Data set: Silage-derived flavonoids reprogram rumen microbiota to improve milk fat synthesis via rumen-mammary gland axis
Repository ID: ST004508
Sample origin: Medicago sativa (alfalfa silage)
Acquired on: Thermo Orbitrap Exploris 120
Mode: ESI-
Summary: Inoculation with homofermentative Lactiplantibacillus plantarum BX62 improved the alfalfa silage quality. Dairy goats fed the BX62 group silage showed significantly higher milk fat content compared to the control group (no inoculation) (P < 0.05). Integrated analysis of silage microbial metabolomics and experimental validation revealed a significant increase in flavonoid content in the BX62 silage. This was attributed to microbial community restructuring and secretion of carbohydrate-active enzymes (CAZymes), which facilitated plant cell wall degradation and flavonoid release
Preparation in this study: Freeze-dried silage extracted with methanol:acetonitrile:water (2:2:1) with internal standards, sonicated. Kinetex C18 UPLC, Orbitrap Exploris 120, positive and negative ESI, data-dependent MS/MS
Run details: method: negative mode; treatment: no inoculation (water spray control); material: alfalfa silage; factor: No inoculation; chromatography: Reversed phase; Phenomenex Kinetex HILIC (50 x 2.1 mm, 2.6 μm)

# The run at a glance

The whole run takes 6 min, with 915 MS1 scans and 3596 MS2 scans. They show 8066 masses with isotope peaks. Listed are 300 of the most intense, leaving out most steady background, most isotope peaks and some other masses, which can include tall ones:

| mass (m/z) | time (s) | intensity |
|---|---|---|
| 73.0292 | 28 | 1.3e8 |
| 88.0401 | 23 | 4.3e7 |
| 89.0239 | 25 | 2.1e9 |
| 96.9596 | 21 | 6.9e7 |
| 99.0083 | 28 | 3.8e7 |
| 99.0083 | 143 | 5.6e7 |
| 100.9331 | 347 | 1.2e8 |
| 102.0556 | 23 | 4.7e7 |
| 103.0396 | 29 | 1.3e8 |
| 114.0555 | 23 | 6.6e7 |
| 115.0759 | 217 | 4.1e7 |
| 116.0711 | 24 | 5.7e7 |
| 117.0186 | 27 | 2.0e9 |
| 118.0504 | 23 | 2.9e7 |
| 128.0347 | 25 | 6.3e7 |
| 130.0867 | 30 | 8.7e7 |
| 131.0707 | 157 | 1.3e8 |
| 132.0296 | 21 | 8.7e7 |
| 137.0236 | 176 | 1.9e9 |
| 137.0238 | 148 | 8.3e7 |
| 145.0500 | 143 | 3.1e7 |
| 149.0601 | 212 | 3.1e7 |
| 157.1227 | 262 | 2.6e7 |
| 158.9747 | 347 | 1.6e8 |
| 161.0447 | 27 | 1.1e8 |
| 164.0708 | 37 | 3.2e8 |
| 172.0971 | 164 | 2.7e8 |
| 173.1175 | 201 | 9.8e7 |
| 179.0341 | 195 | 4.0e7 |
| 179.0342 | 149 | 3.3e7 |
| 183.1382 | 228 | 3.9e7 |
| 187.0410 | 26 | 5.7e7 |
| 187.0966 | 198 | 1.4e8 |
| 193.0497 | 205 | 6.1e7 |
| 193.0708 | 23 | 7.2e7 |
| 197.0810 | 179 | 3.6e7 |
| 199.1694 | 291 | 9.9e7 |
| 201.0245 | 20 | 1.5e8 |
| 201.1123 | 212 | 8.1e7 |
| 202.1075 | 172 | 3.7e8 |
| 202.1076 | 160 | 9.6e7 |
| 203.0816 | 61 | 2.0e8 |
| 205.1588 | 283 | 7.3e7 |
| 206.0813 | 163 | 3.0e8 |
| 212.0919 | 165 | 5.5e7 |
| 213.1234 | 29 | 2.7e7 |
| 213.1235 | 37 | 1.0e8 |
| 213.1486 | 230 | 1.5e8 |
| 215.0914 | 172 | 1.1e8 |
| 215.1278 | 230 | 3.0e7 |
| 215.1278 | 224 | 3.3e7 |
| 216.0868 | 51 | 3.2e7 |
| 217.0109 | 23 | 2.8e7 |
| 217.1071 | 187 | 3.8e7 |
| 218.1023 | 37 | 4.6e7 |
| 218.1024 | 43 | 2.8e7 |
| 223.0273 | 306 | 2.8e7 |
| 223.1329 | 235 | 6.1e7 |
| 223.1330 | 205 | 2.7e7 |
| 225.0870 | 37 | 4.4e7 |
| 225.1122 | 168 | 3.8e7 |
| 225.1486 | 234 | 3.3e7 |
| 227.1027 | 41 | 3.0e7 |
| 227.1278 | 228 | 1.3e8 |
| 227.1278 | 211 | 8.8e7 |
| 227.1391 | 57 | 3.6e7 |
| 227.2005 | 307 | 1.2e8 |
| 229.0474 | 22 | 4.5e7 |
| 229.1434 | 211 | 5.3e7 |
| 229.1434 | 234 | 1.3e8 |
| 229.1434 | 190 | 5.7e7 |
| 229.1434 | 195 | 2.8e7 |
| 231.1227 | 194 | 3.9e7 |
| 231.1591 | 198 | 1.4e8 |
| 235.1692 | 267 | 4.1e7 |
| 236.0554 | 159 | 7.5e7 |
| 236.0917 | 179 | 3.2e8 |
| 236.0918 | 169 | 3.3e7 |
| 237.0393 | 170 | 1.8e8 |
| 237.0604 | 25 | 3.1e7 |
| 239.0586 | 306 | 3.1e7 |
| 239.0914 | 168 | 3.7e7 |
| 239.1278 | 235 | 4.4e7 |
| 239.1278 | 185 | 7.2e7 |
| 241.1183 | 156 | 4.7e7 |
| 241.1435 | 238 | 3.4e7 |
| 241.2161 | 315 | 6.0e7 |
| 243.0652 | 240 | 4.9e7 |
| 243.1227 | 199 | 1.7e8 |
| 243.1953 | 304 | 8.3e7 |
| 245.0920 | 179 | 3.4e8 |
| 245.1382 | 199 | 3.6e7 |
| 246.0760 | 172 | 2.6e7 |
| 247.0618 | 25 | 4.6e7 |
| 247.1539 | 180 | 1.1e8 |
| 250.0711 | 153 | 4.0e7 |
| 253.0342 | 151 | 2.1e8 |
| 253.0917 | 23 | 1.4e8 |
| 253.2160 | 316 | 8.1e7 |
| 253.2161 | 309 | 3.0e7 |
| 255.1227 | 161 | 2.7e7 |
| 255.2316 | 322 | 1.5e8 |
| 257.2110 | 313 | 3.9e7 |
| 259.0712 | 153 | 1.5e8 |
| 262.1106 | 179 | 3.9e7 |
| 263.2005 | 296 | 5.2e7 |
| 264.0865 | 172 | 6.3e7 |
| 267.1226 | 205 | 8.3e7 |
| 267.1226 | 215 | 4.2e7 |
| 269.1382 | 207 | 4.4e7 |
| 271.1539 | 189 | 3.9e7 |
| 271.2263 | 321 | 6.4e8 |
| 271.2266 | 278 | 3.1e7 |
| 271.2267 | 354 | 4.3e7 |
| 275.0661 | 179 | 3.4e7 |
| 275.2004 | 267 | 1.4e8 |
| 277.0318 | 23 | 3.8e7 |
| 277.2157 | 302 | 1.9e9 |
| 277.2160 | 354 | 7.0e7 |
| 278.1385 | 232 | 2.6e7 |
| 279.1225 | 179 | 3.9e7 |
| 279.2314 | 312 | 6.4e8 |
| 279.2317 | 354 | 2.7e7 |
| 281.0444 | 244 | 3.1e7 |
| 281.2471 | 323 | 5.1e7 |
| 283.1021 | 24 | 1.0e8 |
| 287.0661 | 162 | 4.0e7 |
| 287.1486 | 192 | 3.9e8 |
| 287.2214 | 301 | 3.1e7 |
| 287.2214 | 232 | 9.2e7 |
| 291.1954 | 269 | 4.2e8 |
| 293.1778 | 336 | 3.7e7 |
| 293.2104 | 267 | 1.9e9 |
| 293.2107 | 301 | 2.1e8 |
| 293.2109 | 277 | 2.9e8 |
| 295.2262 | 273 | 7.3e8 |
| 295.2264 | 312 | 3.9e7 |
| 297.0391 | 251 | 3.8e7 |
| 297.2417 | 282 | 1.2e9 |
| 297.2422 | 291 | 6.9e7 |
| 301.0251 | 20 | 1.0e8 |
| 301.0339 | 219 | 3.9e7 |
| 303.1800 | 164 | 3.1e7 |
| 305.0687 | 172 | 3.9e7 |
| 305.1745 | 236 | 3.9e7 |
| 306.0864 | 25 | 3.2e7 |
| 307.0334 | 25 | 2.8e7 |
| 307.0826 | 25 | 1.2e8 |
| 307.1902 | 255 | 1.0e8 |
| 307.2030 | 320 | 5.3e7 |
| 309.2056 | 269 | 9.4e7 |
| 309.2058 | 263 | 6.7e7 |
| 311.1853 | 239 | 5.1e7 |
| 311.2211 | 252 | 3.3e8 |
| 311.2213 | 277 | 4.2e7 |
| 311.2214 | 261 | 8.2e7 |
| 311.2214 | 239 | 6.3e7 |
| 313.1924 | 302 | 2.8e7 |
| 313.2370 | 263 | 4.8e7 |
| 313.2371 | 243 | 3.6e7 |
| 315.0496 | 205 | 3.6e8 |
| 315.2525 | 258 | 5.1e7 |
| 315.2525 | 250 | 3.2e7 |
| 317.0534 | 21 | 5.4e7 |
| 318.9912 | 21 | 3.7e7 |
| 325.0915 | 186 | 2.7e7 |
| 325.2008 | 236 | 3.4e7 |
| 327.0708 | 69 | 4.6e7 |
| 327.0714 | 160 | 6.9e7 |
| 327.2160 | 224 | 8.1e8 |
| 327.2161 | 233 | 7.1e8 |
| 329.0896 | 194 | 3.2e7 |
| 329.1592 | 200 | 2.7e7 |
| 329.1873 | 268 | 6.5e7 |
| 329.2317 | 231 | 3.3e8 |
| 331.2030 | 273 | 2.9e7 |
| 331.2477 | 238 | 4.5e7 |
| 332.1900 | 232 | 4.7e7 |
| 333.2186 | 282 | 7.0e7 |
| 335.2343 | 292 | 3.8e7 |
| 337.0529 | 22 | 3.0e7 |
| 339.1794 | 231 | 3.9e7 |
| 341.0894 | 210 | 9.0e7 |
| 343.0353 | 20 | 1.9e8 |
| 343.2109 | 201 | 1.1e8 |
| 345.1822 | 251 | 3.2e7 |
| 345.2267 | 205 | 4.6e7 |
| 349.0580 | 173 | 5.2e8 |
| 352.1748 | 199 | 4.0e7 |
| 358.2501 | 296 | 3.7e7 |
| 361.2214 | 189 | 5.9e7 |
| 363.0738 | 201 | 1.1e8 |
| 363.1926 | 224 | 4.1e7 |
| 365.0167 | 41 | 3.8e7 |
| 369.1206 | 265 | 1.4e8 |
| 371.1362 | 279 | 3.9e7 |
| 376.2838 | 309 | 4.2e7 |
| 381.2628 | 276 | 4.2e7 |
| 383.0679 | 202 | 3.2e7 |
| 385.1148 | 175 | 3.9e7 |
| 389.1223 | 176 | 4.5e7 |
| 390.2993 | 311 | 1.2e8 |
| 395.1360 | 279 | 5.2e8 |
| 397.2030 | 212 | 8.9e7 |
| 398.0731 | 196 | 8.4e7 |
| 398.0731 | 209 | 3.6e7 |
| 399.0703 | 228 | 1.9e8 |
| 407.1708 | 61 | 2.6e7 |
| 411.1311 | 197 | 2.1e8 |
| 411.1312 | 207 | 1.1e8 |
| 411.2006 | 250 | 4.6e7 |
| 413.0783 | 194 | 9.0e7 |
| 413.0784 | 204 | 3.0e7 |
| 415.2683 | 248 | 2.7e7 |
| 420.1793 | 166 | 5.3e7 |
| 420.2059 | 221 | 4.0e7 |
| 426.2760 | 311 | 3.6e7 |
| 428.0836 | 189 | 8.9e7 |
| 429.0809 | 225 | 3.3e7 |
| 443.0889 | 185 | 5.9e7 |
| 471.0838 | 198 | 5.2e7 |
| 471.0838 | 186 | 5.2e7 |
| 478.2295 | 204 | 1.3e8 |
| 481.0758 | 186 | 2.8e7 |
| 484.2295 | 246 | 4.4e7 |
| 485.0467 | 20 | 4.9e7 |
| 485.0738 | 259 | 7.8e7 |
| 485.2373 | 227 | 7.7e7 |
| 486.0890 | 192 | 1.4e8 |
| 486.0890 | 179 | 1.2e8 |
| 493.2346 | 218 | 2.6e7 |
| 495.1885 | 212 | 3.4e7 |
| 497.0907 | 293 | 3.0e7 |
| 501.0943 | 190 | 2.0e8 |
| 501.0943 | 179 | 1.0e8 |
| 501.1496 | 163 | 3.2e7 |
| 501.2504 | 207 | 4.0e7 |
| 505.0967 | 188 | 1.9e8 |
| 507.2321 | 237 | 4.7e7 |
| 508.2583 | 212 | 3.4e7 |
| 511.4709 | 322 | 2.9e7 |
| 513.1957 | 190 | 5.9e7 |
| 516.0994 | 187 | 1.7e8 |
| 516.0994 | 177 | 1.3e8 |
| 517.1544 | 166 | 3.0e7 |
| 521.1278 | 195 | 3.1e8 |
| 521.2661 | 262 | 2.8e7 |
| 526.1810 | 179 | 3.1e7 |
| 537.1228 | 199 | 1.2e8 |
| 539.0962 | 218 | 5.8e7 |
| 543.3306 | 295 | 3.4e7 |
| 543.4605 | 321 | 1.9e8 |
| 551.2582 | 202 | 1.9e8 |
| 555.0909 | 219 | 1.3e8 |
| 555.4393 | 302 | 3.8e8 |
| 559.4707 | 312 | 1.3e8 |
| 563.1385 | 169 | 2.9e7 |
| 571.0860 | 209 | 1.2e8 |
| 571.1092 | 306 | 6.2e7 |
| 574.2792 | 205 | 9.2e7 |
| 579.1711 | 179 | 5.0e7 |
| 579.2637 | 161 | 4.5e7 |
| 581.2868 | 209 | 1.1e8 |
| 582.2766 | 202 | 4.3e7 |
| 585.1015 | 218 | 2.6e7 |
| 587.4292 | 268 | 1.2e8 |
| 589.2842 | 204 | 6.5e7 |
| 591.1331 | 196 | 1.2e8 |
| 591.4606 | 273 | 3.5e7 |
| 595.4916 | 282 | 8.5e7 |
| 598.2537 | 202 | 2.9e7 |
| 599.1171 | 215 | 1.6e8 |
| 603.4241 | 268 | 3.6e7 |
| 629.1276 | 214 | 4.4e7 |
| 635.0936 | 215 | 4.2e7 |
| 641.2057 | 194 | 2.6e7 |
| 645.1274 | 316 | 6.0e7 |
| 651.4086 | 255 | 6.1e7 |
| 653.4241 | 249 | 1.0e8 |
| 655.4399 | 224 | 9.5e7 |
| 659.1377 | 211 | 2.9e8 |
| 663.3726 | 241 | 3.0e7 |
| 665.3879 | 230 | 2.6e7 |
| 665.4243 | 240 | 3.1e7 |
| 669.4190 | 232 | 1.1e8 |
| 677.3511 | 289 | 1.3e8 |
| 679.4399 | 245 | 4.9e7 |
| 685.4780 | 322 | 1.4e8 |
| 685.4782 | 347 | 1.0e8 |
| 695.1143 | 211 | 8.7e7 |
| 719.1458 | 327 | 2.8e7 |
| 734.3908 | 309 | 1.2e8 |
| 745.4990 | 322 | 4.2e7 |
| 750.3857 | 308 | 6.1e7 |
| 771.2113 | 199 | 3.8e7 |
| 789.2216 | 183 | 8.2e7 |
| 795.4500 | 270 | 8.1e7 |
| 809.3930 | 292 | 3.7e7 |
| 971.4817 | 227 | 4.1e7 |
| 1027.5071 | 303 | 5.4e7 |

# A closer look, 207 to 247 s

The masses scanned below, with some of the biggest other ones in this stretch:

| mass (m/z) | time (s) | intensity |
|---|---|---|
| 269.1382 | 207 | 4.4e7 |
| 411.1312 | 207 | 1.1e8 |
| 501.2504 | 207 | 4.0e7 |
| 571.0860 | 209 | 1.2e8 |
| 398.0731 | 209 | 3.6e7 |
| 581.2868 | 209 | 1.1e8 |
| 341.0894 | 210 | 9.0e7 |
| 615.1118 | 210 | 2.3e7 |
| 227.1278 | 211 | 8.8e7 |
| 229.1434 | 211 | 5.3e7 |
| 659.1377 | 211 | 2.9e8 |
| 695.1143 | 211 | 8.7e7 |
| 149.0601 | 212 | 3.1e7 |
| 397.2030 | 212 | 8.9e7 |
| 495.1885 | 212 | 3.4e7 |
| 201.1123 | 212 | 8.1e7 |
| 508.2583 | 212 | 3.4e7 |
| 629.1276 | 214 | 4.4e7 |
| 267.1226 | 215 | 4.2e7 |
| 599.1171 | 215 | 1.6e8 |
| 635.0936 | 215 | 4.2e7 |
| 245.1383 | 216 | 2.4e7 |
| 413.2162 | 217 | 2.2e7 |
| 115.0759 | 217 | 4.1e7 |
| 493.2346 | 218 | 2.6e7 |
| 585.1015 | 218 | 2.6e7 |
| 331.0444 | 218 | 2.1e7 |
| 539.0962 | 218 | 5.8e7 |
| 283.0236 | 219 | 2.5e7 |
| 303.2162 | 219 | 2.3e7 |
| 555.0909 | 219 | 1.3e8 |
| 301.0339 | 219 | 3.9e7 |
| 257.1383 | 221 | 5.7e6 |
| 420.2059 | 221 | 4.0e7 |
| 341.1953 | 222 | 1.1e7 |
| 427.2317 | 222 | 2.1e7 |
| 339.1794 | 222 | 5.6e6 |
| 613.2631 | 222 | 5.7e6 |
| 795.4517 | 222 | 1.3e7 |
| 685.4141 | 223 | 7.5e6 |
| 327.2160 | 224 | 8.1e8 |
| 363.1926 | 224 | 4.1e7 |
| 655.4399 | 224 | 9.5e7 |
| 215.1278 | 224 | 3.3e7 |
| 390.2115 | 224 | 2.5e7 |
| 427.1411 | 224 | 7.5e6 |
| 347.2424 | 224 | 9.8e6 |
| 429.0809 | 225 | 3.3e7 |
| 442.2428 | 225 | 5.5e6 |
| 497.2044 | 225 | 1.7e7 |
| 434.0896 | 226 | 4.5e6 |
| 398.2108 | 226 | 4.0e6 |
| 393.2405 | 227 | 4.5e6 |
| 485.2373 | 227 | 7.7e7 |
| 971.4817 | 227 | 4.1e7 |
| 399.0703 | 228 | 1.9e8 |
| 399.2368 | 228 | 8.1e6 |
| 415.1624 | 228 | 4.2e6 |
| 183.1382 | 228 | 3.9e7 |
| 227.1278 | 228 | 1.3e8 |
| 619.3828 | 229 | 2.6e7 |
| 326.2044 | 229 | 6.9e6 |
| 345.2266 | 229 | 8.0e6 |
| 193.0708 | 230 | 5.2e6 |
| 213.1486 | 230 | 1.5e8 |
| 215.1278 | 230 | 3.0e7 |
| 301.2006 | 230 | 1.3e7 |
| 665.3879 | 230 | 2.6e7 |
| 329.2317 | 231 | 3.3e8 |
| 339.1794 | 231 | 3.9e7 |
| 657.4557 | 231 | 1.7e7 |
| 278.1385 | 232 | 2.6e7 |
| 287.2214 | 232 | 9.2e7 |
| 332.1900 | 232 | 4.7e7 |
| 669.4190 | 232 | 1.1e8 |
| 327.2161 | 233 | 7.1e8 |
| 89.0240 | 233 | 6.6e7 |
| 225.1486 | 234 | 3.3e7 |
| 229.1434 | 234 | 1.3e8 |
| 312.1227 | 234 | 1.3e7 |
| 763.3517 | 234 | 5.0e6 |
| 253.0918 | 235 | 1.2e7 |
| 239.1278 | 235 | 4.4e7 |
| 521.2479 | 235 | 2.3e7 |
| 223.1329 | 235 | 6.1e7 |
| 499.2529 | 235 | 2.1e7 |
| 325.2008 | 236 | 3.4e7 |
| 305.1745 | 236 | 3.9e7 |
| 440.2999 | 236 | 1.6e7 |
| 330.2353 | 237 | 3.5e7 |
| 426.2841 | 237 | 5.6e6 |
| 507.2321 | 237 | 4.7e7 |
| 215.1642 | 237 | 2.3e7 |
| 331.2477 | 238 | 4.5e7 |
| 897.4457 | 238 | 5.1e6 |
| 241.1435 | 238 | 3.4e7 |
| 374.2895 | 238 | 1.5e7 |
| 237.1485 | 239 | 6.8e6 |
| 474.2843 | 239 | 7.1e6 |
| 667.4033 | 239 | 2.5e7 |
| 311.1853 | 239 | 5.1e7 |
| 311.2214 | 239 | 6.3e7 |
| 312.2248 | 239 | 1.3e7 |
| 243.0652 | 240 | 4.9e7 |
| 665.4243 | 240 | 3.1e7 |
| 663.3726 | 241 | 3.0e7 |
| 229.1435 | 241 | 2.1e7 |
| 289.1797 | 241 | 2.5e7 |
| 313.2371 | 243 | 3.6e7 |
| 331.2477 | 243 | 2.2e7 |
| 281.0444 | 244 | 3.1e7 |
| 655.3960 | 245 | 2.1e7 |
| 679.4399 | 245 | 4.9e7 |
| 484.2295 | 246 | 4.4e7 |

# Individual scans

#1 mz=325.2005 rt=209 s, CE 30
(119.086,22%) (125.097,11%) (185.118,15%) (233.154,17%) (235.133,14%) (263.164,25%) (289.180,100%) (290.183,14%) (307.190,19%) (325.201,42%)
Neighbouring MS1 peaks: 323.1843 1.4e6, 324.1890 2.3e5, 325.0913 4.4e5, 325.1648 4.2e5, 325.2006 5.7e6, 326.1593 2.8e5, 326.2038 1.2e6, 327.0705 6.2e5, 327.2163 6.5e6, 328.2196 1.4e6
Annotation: The ion is C18H29O5-. Likely class: Fatty Acyls.
Assigned peaks: 325.201: C18H29O5- (precursor) | 307.190: C18H27O4- | 289.180: C18H25O3- | 263.164: C16H23O3- | 235.133: C14H19O3- | 233.154: C15H21O2- | 185.118: C10H17O3- | 125.097: C8H13O- | 119.086: C9H11-

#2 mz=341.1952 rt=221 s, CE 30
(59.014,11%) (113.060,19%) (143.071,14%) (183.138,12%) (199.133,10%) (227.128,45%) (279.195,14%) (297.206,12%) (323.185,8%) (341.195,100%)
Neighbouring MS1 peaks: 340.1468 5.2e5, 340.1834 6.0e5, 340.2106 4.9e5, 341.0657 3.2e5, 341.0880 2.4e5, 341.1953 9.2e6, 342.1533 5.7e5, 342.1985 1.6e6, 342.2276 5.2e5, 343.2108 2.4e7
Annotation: C18H29O6-; most likely C18H30O6 as [M-H]-. No structure assigned.
Assigned peaks: 341.195: C18H29O6- (precursor) | 323.185: C18H27O5- | 297.206: C17H29O4- | 279.195: C17H27O3- | 227.128: C12H19O4- | 199.133: C11H19O3- | 183.138: C11H19O2- | 143.071: C7H11O3- | 113.060: C6H9O2- | 59.014: C2H3O2-

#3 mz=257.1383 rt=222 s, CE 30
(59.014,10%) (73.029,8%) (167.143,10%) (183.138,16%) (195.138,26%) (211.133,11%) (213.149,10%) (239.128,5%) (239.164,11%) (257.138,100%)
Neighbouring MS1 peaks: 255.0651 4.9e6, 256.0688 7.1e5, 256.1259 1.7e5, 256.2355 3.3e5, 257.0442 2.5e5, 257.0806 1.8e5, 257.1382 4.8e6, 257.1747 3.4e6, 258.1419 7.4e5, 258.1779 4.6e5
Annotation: The ion is C13H21O5-.
Assigned peaks: 257.138: C13H21O5- (precursor) | 239.128: C13H19O4- | 213.149: C12H21O3- | 211.133: C12H19O3- | 195.138: C12H19O2- | 183.138: C11H19O2- | 167.143: C11H19O- | 73.029: C3H5O2- | 59.014: C2H3O2-

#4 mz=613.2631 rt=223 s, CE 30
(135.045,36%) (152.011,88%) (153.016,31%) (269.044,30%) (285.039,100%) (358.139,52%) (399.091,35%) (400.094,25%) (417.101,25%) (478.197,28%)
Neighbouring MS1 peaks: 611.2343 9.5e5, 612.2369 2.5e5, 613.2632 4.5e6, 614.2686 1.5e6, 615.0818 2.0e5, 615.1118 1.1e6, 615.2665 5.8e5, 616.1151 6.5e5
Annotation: Formula: undetermined. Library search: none.

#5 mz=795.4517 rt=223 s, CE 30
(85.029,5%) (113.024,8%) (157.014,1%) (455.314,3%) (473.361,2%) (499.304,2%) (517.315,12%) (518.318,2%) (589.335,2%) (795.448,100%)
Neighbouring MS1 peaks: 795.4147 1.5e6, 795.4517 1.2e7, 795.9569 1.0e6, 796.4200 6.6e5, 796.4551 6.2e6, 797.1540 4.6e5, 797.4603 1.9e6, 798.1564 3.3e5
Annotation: Ion formula probably C42H67O14-.
Assigned peaks: 795.448: C42H67O14- (precursor) | 589.335: C33H49O9- | 517.315: C30H45O7- | 499.304: C30H43O6- | 473.361: C30H49O4- | 455.314: C29H43O4- | 157.014: C6H5O5- | 113.024: C5H5O3- | 85.029: C4H5O2-

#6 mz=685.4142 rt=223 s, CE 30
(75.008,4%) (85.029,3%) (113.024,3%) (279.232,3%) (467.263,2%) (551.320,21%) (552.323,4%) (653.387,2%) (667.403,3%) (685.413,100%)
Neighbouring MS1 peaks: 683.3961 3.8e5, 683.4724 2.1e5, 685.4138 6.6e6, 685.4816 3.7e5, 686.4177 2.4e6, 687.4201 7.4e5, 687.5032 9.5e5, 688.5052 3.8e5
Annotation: Precursor loses H2O to 667.403. Low-mass fragments fit 113.024 C5H5O3-, 85.029 C4H5O2-, 75.008 C2H3O3-. Formula: undetermined. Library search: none.

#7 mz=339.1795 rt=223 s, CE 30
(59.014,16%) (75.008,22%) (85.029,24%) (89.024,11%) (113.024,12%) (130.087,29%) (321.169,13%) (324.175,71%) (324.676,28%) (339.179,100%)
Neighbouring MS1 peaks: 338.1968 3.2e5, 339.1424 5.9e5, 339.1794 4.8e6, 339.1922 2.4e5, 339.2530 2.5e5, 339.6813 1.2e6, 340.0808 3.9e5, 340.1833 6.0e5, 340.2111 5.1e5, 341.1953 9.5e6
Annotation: Ion formula probably C18H27O6-. This ion alone may not settle the call.
Assigned peaks: 339.179: C18H27O6- (precursor) | 321.169: C18H25O5- | 113.024: C5H5O3- | 89.024: C3H5O3- | 85.029: C4H5O2- | 75.008: C2H3O3- | 59.014: C2H3O2-

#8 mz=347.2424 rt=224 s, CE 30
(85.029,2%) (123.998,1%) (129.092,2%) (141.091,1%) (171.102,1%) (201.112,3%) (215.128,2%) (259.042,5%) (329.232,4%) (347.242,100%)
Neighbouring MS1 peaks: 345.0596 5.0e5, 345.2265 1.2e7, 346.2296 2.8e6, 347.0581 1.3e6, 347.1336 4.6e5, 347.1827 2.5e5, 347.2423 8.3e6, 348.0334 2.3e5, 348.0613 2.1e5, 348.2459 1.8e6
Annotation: The ion is C18H35O6-. Likely class: Fatty Acyls.
Assigned peaks: 347.242: C18H35O6- (precursor) | 329.232: C18H33O5- | 215.128: C11H19O4- | 201.112: C10H17O4- | 171.102: C9H15O3- | 141.091: C8H13O2- | 129.092: C7H13O2- | 85.029: C4H5O2-

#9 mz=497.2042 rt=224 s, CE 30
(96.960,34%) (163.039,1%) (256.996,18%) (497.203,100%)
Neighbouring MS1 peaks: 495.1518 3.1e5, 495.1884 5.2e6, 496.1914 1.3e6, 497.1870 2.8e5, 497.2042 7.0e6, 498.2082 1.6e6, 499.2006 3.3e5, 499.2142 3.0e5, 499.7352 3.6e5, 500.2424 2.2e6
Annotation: Tentative formulas, best first: C21H37O11S-, score 0.68. Under C21H37O11S-: fragments: 256.996 C6H9O9S-, 96.960 HO4S-. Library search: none.

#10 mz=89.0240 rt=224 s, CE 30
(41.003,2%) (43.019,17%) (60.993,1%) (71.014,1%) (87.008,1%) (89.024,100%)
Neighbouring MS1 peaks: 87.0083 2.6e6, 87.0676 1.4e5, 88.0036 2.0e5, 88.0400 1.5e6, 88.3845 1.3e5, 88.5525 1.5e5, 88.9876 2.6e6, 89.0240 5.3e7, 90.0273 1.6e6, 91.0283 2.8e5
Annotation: The ion is C3H5O3-. May be an in-source fragment.
Assigned peaks: 89.024: C3H5O3- (precursor) | 71.014: C3H3O2- | 60.993: CHO3- | 43.019: C2H3O- | 41.003: C2HO-

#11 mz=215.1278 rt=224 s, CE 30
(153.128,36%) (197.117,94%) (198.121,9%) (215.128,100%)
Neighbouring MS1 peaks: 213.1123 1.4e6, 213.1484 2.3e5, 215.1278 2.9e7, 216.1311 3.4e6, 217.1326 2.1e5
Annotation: The ion is C11H19O4-. Likely class: Fatty Acyls.
Assigned peaks: 215.128: C11H19O4- (precursor) | 197.117: C11H17O3- | 153.128: C10H17O-

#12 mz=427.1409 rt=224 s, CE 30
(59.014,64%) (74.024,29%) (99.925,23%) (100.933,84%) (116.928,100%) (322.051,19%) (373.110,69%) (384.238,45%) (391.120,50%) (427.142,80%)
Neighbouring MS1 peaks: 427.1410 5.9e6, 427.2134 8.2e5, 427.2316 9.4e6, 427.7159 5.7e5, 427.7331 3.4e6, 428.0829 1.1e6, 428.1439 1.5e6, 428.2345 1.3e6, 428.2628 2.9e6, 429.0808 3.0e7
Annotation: Precursor loses 2 H2O to 391.120, 3 H2O to 373.110. Low-mass fragments fit 74.024 C2H4NO2-, 59.014 C2H3O2-. Formula: undetermined. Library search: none. The spectrum may be mixed.

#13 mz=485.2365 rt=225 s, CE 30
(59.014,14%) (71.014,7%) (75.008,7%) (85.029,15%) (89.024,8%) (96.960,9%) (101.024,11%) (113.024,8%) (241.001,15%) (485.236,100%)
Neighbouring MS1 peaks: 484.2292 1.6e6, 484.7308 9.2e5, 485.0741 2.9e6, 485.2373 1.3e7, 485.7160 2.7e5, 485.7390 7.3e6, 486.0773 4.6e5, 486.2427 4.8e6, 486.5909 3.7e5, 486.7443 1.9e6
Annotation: Likely multiply charged ion. This ion alone may not settle the call.

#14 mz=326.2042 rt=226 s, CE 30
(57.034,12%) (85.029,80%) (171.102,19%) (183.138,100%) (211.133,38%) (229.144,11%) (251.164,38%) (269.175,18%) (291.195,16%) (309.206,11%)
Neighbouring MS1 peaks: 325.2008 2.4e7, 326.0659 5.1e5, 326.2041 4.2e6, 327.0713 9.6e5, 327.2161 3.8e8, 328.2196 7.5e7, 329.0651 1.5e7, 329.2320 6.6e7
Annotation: C18H29O5-; most likely C18H30O5 as [M-H]-. No structure assigned. What was isolated is the M+1 isotope of that ion.

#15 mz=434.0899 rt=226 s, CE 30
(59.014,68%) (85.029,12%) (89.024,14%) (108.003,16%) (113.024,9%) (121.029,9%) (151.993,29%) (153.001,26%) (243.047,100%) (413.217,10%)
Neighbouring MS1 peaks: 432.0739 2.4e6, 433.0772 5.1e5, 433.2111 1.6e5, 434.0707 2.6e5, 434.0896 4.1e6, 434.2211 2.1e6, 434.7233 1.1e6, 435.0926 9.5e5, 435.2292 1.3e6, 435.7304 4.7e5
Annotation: Low-mass fragments fit 113.024 C5H5O3-, 89.024 C3H5O3-, 85.029 C4H5O2-, 59.014 C2H3O2-. Tentative formulas, best first: C20H20NO8S-, score 0.50. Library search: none.

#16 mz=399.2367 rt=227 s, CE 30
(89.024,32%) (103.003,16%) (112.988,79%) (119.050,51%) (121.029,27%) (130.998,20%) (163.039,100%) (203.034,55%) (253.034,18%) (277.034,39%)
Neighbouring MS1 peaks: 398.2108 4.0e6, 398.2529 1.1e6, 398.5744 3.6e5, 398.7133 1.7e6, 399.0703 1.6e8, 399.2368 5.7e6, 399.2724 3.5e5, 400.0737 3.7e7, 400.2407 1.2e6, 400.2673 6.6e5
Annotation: Ion formula probably C21H35O7-. The spectrum may be mixed.
Assigned peaks: 203.034: C11H7O4- | 163.039: C9H7O3- | 130.998: C4H3O5- | 121.029: C7H5O2- | 119.050: C8H7O- | 112.988: C4HO4- | 103.003: C3H3O4- | 89.024: C3H5O3-

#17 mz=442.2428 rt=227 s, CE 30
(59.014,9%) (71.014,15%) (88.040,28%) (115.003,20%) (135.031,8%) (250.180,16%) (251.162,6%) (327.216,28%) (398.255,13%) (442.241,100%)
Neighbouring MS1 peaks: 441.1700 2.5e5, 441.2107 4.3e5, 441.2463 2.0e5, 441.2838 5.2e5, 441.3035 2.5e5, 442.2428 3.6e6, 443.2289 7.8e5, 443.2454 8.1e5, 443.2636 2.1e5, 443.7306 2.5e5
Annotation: Ion formula probably C22H36NO8-.
Assigned peaks: 442.241: C22H36NO8- (precursor) | 327.216: C18H31O5- | 250.180: C15H24NO2- | 115.003: C4H3O4- | 88.040: C3H6NO2- | 71.014: C3H3O2- | 59.014: C2H3O2-

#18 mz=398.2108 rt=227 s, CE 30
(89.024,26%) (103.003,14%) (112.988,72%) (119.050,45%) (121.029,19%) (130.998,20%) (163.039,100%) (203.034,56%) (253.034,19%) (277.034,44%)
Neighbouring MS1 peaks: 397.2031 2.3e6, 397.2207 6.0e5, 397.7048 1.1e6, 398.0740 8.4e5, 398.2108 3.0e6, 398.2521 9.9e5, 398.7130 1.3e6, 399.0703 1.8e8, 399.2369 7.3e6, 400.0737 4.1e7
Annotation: Low-mass fragments fit 103.003 C3H3O4-, 89.024 C3H5O3-. Formula: undetermined. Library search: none. The spectrum may be mixed.

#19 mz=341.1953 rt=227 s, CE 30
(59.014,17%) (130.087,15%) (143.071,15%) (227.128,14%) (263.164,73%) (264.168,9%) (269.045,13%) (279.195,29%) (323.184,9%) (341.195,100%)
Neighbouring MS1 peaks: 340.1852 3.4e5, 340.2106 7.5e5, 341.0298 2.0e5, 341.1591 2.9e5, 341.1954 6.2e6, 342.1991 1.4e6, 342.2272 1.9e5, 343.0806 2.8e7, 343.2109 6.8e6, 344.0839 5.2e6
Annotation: C18H29O6-; most likely C18H30O6 as [M-H]-. No structure assigned.
Assigned peaks: 341.195: C18H29O6- (precursor) | 323.184: C18H27O5- | 279.195: C17H27O3- | 263.164: C16H23O3- | 227.128: C12H19O4- | 143.071: C7H11O3- | 59.014: C2H3O2-

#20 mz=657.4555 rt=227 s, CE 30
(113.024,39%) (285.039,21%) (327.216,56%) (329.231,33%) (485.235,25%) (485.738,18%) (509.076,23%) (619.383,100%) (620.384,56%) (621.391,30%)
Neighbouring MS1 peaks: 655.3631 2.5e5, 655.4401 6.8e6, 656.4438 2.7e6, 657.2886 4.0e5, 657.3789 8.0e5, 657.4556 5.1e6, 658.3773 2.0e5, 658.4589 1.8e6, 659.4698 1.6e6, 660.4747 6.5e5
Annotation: Low-mass fragments fit 113.024 C5H5O3-. Formula: undetermined. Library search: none.

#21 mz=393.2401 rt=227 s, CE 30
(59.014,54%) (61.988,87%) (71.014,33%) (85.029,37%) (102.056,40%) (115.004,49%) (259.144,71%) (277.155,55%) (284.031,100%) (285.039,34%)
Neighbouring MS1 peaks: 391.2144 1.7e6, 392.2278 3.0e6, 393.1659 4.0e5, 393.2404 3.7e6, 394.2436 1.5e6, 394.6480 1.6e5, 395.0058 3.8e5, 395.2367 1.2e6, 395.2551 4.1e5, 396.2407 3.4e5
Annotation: Low-mass fragments fit 115.004 C4H3O4-, 102.056 C4H8NO2-, 85.029 C4H5O2-, 71.014 C3H3O2-, 59.014 C2H3O2-. Formula: undetermined. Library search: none.

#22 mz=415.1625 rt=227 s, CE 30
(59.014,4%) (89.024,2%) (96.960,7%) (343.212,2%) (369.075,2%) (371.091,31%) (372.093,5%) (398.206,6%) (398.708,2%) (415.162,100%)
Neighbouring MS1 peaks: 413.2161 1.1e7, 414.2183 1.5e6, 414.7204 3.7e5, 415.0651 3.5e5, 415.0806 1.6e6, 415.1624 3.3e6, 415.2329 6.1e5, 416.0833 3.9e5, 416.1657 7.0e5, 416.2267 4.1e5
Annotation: Low-mass fragments fit 89.024 C3H5O3-, 59.014 C2H3O2-. Formula: undetermined. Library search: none. The spectrum may be mixed.

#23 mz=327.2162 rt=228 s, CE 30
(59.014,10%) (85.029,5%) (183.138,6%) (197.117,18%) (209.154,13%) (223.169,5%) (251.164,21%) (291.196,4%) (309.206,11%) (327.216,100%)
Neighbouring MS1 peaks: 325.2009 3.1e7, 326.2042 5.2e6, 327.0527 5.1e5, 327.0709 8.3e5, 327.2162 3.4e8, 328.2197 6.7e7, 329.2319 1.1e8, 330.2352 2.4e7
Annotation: The ion is C18H31O5-. Likely class: Fatty Acyls.
Assigned peaks: 327.216: C18H31O5- (precursor) | 309.206: C18H29O4- | 291.196: C18H27O3- | 251.164: C15H23O3- | 223.169: C14H23O2- | 209.154: C13H21O2- | 197.117: C11H17O3- | 183.138: C11H19O2- | 85.029: C4H5O2- | 59.014: C2H3O2-

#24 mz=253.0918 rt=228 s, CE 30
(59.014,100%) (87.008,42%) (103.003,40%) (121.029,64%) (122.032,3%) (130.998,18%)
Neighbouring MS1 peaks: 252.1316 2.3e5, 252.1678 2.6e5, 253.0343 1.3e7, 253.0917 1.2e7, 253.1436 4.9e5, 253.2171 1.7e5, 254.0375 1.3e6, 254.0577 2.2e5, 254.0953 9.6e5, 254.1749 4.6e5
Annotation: The ion is C9H17O8-.
Chance of each structure for C7H14O6 [M+CH3COO]-: 0.10 Quebrachitol, COC1C(O)C(O)C(O)C(O)C1O | 0.04 Methyl beta-galactoside, COC1OC(CO)C(O)C(O)C1O | 0.86 something else
Assigned peaks: 130.998: C4H3O5- | 121.029: C7H5O2- | 103.003: C3H3O4- | 87.008: C3H3O3- | 59.014: C2H3O2-

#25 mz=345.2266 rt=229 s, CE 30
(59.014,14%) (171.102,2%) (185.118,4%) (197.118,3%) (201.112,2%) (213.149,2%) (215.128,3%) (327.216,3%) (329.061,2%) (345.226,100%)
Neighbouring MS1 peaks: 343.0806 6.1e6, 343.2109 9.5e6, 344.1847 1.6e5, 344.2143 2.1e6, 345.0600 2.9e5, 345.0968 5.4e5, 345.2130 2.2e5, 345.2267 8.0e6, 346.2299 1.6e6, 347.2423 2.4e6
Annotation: C18H33O6-; most likely C18H34O6 as [M-H]-. No structure assigned.
Assigned peaks: 345.226: C18H33O6- (precursor) | 327.216: C18H31O5- | 215.128: C11H19O4- | 213.149: C12H21O3- | 201.112: C10H17O4- | 197.118: C11H17O3- | 185.118: C10H17O3- | 171.102: C9H15O3- | 59.014: C2H3O2-

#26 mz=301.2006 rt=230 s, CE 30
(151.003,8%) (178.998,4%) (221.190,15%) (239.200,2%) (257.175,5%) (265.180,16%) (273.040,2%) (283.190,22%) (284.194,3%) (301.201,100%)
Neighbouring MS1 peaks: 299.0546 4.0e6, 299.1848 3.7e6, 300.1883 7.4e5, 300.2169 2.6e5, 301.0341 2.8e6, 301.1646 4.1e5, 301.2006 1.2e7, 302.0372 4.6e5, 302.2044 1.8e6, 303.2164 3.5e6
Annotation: The ion is C16H29O5-. Likely class: Fatty Acyls.
Assigned peaks: 301.201: C16H29O5- (precursor) | 283.190: C16H27O4- | 265.180: C16H25O3- | 257.175: C14H25O4- | 239.200: C15H27O2- | 221.190: C15H25O-

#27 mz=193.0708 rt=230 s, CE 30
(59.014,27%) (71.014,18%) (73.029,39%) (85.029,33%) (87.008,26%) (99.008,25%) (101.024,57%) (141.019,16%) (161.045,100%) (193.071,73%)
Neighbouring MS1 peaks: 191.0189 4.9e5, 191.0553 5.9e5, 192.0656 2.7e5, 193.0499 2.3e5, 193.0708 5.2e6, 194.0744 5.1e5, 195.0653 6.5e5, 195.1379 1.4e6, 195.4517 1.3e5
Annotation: [M-H]- of C7H14O6. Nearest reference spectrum Quebrachitol, COC1C(O)C(O)C(O)C(O)C1O; the fit is partial, so an isomer is as likely. Regioisomers cannot be ruled out by MS2. Class: Organooxygen compounds.
Assigned peaks: 193.071: C7H13O6- (precursor) | 161.045: C6H9O5- | 141.019: C6H5O4- | 101.024: C4H5O3- | 99.008: C4H3O3- | 87.008: C3H3O3- | 85.029: C4H5O2- | 73.029: C3H5O2- | 71.014: C3H3O2- | 59.014: C2H3O2-

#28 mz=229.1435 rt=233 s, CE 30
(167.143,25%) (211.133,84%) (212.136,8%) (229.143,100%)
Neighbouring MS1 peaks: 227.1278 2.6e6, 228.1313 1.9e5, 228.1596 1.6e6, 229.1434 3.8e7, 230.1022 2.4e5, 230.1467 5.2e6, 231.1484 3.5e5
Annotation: The ion is C12H21O4-. Likely class: Fatty Acyls.
Assigned peaks: 229.143: C12H21O4- (precursor) | 211.133: C12H19O3- | 167.143: C11H19O-

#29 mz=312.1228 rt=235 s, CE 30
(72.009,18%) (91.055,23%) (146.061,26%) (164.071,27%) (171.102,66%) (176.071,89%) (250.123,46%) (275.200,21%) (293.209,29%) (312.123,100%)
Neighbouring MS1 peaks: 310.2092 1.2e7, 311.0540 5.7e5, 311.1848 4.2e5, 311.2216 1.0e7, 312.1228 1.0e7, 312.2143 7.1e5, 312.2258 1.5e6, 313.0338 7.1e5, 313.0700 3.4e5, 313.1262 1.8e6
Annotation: C18H18NO4-; most likely C18H19NO4 as [M-H]-. No structure assigned. Likely class: Carboxylic acids and derivatives.
Chance of each structure for C18H19NO4 [M-H]-: 0.18 O=C(NC(Cc1ccccc1)C(=O)O)C(O)Cc1ccccc1 (in silico) | 0.03 O=C(O)C(Cc1ccccc1)NC1OC(=O)C2C3C=CC(C3)C12 | 0.79 something else
Assigned peaks: 312.123: C18H18NO4- (precursor) | 250.123: C17H16NO- | 176.071: C10H10NO2- | 164.071: C9H10NO2- | 146.061: C9H8NO- | 91.055: C7H7- | 72.009: C2H2NO2-

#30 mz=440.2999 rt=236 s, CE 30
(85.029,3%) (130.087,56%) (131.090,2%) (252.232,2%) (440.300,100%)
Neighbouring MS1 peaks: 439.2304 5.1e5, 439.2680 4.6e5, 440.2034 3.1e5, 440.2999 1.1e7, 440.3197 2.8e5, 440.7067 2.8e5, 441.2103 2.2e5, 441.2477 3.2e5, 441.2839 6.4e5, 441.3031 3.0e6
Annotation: The ion is C24H42NO6-. Likely class: Carboxylic acids and derivatives.
Assigned peaks: 440.300: C24H42NO6- (precursor) | 130.087: C6H12NO2- | 85.029: C4H5O2-

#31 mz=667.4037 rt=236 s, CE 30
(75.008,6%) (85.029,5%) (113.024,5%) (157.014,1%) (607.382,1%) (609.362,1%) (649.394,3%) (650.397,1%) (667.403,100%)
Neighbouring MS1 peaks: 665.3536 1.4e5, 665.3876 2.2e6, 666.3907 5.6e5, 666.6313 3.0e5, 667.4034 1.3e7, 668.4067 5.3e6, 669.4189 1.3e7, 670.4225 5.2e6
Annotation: The ion is C36H59O11-.
Assigned peaks: 667.403: C36H59O11- (precursor) | 649.394: C36H57O10- | 609.362: C33H53O10- | 607.382: C34H55O9- | 157.014: C6H5O5- | 113.024: C5H5O3- | 85.029: C4H5O2- | 75.008: C2H3O3-

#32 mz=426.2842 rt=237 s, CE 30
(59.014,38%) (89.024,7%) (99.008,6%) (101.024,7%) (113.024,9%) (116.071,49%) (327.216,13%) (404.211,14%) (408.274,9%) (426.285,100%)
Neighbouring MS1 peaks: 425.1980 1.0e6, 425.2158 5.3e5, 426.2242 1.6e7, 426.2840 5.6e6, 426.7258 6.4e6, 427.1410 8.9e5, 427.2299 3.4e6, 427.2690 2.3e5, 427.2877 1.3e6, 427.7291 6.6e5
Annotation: C23H40NO6-; most likely C23H41NO6 as [M-H]-. No structure assigned.
Assigned peaks: 426.285: C23H40NO6- (precursor) | 408.274: C23H38NO5- | 327.216: C18H31O5- | 116.071: C5H10NO2- | 113.024: C5H5O3- | 101.024: C4H5O3- | 99.008: C4H3O3- | 89.024: C3H5O3- | 59.014: C2H3O2-

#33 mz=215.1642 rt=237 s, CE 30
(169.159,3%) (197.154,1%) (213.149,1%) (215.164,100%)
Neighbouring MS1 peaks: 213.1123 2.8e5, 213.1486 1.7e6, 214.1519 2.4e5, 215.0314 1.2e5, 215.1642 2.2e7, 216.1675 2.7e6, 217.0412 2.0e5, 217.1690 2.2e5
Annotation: The ion is C12H23O3-.
Assigned peaks: 215.164: C12H23O3- (precursor) | 197.154: C12H21O2- | 169.159: C11H21O-

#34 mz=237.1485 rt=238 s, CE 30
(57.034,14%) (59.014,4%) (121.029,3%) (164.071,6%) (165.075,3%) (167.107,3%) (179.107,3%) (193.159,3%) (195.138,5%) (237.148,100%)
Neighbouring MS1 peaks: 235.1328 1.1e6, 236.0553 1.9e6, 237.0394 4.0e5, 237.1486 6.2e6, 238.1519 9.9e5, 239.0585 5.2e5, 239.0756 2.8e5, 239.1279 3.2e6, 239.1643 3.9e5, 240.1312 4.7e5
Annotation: C14H21O3-; most likely C14H22O3 as [M-H]-. No structure assigned.
Assigned peaks: 237.148: C14H21O3- (precursor) | 195.138: C12H19O2- | 193.159: C13H21O- | 179.107: C11H15O2- | 167.107: C10H15O2- | 121.029: C7H5O2- | 59.014: C2H3O2- | 57.034: C3H5O-

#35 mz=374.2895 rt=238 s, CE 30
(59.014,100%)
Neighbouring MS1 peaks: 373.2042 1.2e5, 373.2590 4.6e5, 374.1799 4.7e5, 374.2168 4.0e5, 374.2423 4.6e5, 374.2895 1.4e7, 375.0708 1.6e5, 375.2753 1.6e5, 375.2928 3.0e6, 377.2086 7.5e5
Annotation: The ion is C20H40NO5-.
Assigned peaks: 59.014: C2H3O2-

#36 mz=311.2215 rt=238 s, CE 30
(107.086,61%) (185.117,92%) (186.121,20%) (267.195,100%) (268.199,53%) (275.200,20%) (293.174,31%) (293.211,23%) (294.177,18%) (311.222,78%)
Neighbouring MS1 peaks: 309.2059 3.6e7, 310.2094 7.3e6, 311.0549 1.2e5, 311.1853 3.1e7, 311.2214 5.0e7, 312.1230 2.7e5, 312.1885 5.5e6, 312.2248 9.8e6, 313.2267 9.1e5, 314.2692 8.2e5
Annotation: The ion is C18H31O4-. Likely class: Fatty Acyls.
Assigned peaks: 311.222: C18H31O4- (precursor) | 293.211: C18H29O3- | 275.200: C18H27O2- | 267.195: C16H27O3- | 185.117: C10H17O3- | 107.086: C8H11-

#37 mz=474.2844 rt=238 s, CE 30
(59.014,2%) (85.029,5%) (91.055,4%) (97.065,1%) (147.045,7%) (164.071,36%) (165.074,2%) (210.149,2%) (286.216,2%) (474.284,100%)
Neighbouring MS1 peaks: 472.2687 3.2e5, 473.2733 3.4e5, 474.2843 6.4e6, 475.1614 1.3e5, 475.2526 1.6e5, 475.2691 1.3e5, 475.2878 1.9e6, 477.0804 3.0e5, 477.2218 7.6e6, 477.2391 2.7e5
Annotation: C27H40NO6-; most likely C27H41NO6 as [M-H]-. No structure assigned. Likely class: Carboxylic acids and derivatives.
Assigned peaks: 474.284: C27H40NO6- (precursor) | 286.216: C19H28NO- | 210.149: C12H20NO2- | 164.071: C9H10NO2- | 147.045: C9H7O2- | 91.055: C7H7- | 85.029: C4H5O2- | 59.014: C2H3O2-

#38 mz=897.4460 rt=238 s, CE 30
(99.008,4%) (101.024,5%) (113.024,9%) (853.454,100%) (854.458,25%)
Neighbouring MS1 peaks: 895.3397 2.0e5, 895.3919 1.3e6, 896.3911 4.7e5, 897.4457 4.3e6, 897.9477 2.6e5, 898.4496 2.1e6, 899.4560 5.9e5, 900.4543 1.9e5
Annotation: Low-mass fragments fit 113.024 C5H5O3-, 101.024 C4H5O3-. Formula: undetermined. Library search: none.

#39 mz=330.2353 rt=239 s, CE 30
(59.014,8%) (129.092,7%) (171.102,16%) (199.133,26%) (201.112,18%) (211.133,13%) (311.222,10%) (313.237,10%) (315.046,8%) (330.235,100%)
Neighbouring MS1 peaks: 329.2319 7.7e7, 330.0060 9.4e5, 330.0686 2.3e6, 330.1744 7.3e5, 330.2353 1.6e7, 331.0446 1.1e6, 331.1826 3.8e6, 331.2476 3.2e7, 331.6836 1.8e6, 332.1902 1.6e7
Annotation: C18H33O5-; most likely C18H34O5 as [M-H]-. No structure assigned. What was isolated is the M+1 isotope of that ion.

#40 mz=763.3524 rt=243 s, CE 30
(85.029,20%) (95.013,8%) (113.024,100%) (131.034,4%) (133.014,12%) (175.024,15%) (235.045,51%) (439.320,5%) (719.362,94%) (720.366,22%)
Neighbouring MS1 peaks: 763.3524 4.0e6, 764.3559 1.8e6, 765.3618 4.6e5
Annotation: C39H55O15-; most likely C39H56O15 as [M-H]-. No structure assigned.
Assigned peaks: 719.362: C38H55O13- | 439.320: C29H43O3- | 235.045: C8H11O8- | 175.024: C6H7O6- | 133.014: C4H5O5- | 131.034: C5H7O4- | 113.024: C5H5O3- | 95.013: C5H3O2- | 85.029: C4H5O2-

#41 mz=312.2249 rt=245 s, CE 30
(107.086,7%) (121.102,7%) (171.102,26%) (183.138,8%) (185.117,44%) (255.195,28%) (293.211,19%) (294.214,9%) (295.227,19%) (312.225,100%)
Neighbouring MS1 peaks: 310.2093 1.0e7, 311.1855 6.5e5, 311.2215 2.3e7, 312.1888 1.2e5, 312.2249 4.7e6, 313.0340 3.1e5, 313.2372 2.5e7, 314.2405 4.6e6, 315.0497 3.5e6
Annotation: The ion is C18H31O4-. What was isolated is the M+1 isotope of that ion.

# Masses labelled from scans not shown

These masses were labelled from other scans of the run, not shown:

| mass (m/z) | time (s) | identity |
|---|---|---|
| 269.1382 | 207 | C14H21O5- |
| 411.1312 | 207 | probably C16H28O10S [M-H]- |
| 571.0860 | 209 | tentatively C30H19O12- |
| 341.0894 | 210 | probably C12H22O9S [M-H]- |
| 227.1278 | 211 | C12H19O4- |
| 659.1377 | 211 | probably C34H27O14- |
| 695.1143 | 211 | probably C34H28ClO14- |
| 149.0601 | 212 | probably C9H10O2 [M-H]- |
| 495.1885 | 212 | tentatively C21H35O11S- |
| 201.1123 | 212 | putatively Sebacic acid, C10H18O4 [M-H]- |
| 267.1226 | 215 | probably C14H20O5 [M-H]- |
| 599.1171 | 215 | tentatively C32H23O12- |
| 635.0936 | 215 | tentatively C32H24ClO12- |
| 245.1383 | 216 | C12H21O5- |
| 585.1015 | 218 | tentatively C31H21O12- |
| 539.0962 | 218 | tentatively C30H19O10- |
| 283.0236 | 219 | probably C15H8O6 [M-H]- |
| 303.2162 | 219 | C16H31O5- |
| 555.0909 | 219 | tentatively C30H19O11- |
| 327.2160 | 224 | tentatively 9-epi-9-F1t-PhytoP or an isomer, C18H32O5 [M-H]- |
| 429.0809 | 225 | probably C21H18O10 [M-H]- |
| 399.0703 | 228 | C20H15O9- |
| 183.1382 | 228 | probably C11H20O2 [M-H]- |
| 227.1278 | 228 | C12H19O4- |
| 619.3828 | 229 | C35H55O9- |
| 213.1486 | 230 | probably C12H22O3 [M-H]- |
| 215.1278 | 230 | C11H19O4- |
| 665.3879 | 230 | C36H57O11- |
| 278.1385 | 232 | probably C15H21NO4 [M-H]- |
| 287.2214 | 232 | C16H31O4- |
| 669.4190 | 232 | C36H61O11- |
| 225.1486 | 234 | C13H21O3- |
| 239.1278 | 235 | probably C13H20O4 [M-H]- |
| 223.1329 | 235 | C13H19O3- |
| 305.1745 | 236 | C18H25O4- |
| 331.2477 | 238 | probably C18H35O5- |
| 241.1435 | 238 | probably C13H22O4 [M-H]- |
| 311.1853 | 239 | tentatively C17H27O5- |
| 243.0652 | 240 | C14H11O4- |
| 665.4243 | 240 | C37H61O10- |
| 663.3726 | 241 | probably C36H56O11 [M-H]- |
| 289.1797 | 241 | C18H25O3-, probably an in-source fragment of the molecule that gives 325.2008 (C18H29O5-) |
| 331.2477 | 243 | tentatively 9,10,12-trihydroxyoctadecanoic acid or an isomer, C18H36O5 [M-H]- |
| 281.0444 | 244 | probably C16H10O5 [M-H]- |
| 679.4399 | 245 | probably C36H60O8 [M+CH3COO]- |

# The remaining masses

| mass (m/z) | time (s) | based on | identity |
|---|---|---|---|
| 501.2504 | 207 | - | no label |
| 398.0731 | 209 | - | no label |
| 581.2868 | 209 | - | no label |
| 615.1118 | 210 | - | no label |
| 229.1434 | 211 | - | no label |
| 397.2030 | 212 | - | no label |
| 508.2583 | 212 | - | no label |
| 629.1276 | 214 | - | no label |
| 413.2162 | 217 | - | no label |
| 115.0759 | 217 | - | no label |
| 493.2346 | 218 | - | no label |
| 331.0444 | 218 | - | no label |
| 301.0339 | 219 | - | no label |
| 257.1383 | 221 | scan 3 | C13H21O5- |
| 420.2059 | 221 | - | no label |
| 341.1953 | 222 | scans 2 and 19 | probably C18H30O6 [M-H]- |
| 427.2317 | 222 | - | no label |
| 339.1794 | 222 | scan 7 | tentatively C18H27O6- |
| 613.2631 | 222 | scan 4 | no label |
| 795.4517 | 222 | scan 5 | tentatively C42H67O14- |
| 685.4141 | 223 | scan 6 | no label |
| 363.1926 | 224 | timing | probably [M+Cl]- of the molecule that gives 327.2160 (tentatively 9-epi-9-F1t-PhytoP or an isomer) |
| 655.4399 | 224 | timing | probably [2M-H]- of the molecule that gives 327.2160 (tentatively 9-epi-9-F1t-PhytoP or an isomer) |
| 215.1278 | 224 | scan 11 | C11H19O4- |
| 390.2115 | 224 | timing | probably [M+NO3]- of the molecule that gives 327.2160 (tentatively 9-epi-9-F1t-PhytoP or an isomer) |
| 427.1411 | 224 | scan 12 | no label |
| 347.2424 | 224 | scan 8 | C18H35O6- |
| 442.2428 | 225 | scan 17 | tentatively C22H36NO8- |
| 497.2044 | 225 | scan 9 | no label |
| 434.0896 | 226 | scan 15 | no label |
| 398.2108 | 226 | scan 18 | no label |
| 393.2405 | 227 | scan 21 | no label |
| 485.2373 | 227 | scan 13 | probably a multiply charged ion |
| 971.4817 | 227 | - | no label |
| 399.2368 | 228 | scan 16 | tentatively C21H35O7- (the spectrum may be mixed) |
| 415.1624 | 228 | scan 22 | no label |
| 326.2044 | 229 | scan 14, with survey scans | probably an isotope peak of 325.2008 |
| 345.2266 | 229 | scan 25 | probably C18H34O6 [M-H]- |
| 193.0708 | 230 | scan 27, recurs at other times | tentatively Quebrachitol or an isomer, C7H14O6 [M-H]- (perhaps background, or a peak's tail) |
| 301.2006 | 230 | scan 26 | C16H29O5- |
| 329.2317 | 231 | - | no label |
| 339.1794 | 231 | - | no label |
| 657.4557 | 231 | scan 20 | no label |
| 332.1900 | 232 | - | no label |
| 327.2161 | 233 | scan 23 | C18H31O5- |
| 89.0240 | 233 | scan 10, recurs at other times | C3H5O3- (perhaps background, or a peak's tail) |
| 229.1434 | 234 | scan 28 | C12H21O4- |
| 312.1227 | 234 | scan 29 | probably C18H19NO4 [M-H]- |
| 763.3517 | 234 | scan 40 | probably C39H56O15 [M-H]- |
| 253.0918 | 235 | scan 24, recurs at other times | C9H17O8- (perhaps background, or a peak's tail) |
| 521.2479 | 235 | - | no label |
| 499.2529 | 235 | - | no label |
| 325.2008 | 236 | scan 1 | C18H29O5- |
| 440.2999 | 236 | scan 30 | C24H42NO6- |
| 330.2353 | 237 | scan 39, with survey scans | probably an isotope peak of 329.2318 |
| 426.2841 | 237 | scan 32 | probably C23H41NO6 [M-H]- |
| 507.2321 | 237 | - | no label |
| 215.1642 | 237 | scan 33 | C12H23O3- |
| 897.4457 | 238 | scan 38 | no label |
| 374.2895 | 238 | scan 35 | C20H40NO5- |
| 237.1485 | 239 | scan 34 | probably C14H22O3 [M-H]- |
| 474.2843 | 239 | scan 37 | probably C27H41NO6 [M-H]- |
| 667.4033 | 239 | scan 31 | C36H59O11- |
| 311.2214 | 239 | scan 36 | C18H31O4- |
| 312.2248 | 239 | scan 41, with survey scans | probably an isotope peak of 311.2214 |
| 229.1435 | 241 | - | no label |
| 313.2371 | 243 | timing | probably [M-H-H2O]- of the molecule that gives 331.2477 (tentatively 9,10,12-trihydroxyoctadecanoic acid or an isomer) |
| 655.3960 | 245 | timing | probably [M+Cl]- of the molecule that gives 679.4399 (C36H60O8) |
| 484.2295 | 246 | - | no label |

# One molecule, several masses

- At 224 s, 4 masses probably come from one molecule, tentatively 9-epi-9-F1t-PhytoP or an isomer (C18H32O5): 327.2160 [M-H]-, 363.1926 [M+Cl]-, 390.2115 [M+NO3]- and 655.4399 [2M-H]-.
- At 243 s, 2 masses probably come from one molecule, tentatively 9,10,12-trihydroxyoctadecanoic acid or an isomer (C18H36O5): 331.2477 [M-H]- and 313.2371 [M-H-H2O]-.
- At 245 s, 2 masses probably come from one molecule, C36H60O8: 679.4399 [M+CH3COO]- and 655.3960 [M+Cl]-.